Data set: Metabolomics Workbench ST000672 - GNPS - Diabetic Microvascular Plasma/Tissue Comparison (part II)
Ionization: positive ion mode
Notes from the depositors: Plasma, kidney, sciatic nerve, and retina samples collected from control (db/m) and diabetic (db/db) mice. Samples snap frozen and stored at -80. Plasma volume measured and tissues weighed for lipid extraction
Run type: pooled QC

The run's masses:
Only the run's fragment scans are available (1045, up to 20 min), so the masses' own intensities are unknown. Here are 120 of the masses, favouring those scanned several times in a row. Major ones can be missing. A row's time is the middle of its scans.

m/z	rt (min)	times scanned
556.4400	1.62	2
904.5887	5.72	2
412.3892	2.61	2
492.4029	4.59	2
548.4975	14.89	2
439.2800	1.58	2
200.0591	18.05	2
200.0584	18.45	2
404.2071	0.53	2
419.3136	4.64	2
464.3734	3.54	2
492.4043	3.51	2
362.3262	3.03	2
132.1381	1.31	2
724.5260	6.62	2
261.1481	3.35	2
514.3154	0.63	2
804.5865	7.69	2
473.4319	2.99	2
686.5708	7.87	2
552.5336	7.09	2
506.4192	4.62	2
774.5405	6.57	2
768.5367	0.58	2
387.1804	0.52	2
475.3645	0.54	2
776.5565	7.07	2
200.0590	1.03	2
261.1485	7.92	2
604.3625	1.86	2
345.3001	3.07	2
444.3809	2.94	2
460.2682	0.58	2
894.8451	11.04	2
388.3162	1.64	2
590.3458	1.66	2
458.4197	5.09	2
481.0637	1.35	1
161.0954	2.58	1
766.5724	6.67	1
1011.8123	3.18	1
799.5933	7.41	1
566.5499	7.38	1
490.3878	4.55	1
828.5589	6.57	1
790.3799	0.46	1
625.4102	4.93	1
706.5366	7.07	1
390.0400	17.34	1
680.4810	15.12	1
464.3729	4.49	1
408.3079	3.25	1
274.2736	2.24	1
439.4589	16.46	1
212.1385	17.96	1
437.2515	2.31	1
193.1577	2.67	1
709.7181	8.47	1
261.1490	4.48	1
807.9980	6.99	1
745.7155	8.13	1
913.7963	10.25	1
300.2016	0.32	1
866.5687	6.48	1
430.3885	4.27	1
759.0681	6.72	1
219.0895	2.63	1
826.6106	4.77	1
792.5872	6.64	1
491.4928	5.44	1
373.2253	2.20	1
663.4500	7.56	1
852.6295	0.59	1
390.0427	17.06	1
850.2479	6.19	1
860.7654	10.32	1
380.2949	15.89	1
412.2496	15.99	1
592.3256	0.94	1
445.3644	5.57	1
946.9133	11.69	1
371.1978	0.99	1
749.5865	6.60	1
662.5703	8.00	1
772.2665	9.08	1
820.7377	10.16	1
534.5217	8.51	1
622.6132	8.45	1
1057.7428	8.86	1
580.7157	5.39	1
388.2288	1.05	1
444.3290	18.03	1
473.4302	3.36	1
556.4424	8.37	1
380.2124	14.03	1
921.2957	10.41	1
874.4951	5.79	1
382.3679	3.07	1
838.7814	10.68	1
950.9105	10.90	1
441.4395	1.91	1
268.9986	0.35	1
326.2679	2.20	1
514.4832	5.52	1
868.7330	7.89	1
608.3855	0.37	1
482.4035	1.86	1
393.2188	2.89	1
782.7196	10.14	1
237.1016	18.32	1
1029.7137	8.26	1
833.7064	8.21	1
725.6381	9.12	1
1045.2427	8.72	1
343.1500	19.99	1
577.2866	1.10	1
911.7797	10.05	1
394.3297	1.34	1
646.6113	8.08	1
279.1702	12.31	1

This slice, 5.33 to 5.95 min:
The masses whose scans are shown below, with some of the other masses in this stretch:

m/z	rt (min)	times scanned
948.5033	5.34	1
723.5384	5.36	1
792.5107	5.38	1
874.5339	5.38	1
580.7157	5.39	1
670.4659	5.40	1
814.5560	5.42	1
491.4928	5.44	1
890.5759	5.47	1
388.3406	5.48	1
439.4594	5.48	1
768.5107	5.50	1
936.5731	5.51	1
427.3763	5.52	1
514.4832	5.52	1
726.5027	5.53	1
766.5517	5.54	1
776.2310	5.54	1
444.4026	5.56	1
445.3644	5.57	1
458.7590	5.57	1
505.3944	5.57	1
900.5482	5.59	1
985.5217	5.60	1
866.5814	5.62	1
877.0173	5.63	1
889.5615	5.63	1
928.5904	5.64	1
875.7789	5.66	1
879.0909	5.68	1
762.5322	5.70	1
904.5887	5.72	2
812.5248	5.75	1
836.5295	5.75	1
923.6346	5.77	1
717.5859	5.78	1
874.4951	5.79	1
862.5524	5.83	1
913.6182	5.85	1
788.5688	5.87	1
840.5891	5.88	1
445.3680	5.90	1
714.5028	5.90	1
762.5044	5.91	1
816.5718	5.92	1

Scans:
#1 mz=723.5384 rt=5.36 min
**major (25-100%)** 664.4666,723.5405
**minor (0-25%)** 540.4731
Tentatively the lipid SM 34:2;O2 (C39H77N2O6P, [M+Na]+).
Annotated peaks:
- 723.5405: precursor
- 664.4666: C36H68NNaO6P+ loss of C3H9N

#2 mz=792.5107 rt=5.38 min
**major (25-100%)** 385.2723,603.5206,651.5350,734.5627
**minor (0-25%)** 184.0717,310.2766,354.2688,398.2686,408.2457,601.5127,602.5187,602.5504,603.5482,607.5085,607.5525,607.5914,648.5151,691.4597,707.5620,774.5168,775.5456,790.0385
Tentatively the lipid PS O-38:7 (C44H74NO9P, [M+H]+).
Annotated peaks:
- 651.5350: C43H71O4+
- 603.5482: C43H71O+
- 310.2766: C19H36NO2+

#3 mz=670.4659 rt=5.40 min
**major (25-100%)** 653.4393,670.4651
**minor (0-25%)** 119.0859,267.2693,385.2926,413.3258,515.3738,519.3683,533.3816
Ion C40H64NO7+, likely [M+NH4]+ of C40H60O7; structure open.
Annotated peaks:
- 670.4651: precursor
- 653.4393: C40H61O7+ loss of NH3
- 533.3816: C32H53O6+
- 515.3738: C32H51O5+
- 413.3258: C24H45O5+
- 119.0859: C9H11+

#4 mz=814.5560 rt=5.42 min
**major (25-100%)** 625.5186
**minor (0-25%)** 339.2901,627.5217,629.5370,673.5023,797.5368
Lipid: PG 38:5 (C44H77O10P, [M+NH4]+).
Annotated peaks:
- 797.5368: C44H78O10P+ loss of NH3
- 629.5370: C37H73O7+
- 339.2901: C21H39O3+

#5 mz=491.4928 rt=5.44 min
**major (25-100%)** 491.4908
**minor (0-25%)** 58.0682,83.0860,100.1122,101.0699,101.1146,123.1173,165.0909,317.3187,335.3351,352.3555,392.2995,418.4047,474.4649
Ion C32H63N2O+, likely [M+H]+ of C32H62N2O; structure open.
Annotated peaks:
- 491.4908: precursor
- 474.4649: C32H60NO+ loss of NH3
- 418.4047: C28H52NO+ loss of C4H11N
- 352.3555: C23H46NO+
- 123.1173: C9H15+
- 101.0699: C4H9N2O+
- 100.1122: C6H14N+
- 83.0860: C6H11+
Chance of each structure for C32H62N2O [M+H]+:
- CCCCCCCCC=CCCCCCCCCCCCCC(=O)NC1CC(C)(C)NC(C)(C)C1 (in silico): 0.13
- something else: 0.87

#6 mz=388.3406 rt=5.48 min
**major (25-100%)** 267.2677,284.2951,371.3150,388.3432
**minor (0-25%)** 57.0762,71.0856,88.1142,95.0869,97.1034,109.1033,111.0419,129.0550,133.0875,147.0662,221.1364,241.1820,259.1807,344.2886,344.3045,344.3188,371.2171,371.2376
The ion is C22H46NO4+.
Annotated peaks:
- 388.3432: precursor
- 371.3150: C22H43O4+ loss of NH3
- 344.3188: C20H42NO3+ loss of C2H4O
- 284.2951: C18H38NO+
- 267.2677: C18H35O+
- 147.0662: C6H11O4+
- 129.0550: C6H9O3+

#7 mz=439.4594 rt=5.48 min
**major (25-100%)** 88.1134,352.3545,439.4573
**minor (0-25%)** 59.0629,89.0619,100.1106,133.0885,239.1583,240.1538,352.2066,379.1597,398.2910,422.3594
Tentative composition C28H59N2O+. A better scan would help confirm this.

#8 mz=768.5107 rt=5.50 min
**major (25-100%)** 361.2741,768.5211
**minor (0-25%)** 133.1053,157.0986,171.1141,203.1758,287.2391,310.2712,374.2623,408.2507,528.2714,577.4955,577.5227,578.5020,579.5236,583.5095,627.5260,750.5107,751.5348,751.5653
Tentatively the lipid PS O-36:5 (C42H74NO9P, [M+H]+).
Annotated peaks:
- 768.5211: precursor
- 750.5107: C42H73NO8P+ loss of H2O
- 583.5095: C39H67O3+
- 361.2741: C23H37O3+

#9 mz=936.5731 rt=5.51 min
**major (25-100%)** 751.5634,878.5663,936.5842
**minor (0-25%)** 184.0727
Likely the lipid PS 48:12 (C54H82NO10P, [M+H]+).
Annotated peaks:
- 936.5842: precursor
- 878.5663: C52H81NO8P+ loss of C2H2O2
- 184.0727: C5H15NO4P+

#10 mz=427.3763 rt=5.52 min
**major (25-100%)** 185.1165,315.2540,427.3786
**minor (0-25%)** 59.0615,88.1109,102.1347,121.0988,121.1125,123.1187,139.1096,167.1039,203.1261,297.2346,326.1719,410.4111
Ion C26H51O4+, likely [M+H]+ of C26H50O4; structure open. A better scan would help confirm this.
Annotated peaks:
- 427.3786: precursor
- 315.2540: C18H35O4+
- 185.1165: C10H17O3+
Chance of each structure for C26H50O4 [M+H]+:
- bis (2ethylhexyl) sebacate, CCCCC(CC)COC(=O)CCCCCCCCC(=O)OCC(CC)CCCC: 0.06
- Dioctyl sebacate, CCCCCCCCOC(=O)CCCCCCCCC(=O)OCCCCCCCC: 0.05
- something else: 0.89

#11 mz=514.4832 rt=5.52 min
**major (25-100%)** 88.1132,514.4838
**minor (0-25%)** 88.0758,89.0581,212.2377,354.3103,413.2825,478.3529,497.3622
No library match. Formula candidates: C31H64NO4+, score 0.63. By mass alone: 88.1132 C5H14N+.

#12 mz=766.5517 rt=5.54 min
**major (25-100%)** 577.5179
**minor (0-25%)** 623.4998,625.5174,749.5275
Tentative composition C40H81NO10P+.
Annotated peaks:
- 749.5275: C40H78O10P+ loss of NH3
- 623.4998: C34H72O7P+
- 577.5179: C37H69O4+

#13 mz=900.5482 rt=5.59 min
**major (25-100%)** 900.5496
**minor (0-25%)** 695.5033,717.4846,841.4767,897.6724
Likely the lipid PC 44:12 (C52H80NO8P, [M+Na]+). Another ion of the same compound would help confirm this.
Annotated peaks:
- 900.5496: precursor
- 841.4767: C49H71NaO8P+ loss of C3H9N

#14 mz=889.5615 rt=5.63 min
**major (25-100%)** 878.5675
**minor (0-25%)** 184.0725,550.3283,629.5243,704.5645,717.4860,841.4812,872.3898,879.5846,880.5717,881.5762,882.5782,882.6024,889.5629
Tentative composition C47H84O13P+. What was isolated is the M+2 isotope of that ion.

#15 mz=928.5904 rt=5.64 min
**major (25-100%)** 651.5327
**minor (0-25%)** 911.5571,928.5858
Tentatively the lipid PI 40:6 (C49H83O13P, [M+NH4]+).

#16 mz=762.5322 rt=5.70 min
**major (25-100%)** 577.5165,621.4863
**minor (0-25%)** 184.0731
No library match. Formula: undetermined.

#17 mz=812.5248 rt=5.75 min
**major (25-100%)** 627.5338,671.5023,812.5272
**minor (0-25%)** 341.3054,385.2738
PE 42:10, C47H74NO8P, [M+H]+; phosphatidylethanolamine by its class-specific fragments.
Annotated peaks:
- 812.5272: precursor
- 627.5338: C41H71O4+
- 341.3054: C21H41O3+

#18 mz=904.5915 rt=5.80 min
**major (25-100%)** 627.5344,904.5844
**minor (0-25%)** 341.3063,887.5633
Fragments are those of a phosphatidylinositol. Mass fits PI 38:4, C47H83O13P, as [M+NH4]+.
Annotated peaks:
- 904.5844: precursor
- 887.5633: C47H84O13P+ loss of NH3
- 627.5344: C41H71O4+
- 341.3063: C21H41O3+

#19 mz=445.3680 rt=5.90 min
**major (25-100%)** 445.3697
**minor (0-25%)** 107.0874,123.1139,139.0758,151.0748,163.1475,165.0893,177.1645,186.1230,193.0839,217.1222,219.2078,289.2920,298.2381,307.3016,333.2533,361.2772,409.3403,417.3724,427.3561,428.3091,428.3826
Tentative composition C29H49O3+. A better scan would help confirm this.

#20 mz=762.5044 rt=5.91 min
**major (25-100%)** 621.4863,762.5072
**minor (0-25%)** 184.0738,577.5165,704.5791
The ion is C43H73NO8P+.

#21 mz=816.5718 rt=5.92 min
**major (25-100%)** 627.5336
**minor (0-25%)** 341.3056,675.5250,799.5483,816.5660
Tentative composition C44H83NO10P+.
Annotated peaks:
- 816.5660: precursor
- 799.5483: C44H80O10P+ loss of NH3
- 627.5336: C41H71O4+
- 341.3056: C21H41O3+

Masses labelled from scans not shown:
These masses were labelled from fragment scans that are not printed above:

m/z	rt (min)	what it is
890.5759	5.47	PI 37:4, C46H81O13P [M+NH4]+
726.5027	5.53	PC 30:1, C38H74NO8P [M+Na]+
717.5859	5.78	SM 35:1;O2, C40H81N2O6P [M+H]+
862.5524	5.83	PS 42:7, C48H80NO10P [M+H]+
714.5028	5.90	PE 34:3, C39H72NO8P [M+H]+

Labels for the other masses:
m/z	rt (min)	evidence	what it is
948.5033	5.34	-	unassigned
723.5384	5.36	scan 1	tentatively SM 34:2;O2, C39H77N2O6P [M+Na]+
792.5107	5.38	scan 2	tentatively PS O-38:7, C44H74NO9P [M+H]+
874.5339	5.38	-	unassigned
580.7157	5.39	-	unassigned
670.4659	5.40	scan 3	probably C40H60O7 [M+NH4]+
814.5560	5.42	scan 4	PG 38:5 or its isomer BMP, C44H77O10P [M+NH4]+
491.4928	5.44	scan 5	probably C32H62N2O [M+H]+
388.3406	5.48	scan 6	C22H46NO4+
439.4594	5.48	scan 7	tentatively C28H59N2O+
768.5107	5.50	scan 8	tentatively PS O-36:5, C42H74NO9P [M+H]+
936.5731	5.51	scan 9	likely PS 48:12, C54H82NO10P [M+H]+
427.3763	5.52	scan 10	probably C26H50O4 [M+H]+
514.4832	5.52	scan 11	unassigned
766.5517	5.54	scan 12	tentatively C40H81NO10P+
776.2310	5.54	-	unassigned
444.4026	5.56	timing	probably [M+NH4]+ of the molecule that gives 427.3763 (C26H50O4)
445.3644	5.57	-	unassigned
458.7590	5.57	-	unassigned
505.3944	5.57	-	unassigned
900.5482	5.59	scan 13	likely PC 44:12, C52H80NO8P [M+Na]+
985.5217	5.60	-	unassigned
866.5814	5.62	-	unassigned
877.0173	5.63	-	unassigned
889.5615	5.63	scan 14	perhaps an isotope peak of C47H84O13P+
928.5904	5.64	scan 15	tentatively PI 40:6, C49H83O13P [M+NH4]+
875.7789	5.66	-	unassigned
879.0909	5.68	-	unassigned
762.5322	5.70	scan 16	unassigned
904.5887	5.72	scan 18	PI 38:4, C47H83O13P [M+NH4]+
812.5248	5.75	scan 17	PE 42:10, C47H74NO8P [M+H]+
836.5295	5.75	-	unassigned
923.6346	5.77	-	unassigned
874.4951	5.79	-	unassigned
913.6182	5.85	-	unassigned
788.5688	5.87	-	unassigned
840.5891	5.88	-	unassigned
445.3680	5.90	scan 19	tentatively C29H49O3+
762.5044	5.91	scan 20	probably C43H73NO8P+
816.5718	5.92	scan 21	tentatively C44H83NO10P+

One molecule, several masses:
- At 5.52 min, 2 masses probably come from one molecule, C26H50O4: 427.3763 [M+H]+ and 444.4026 [M+NH4]+.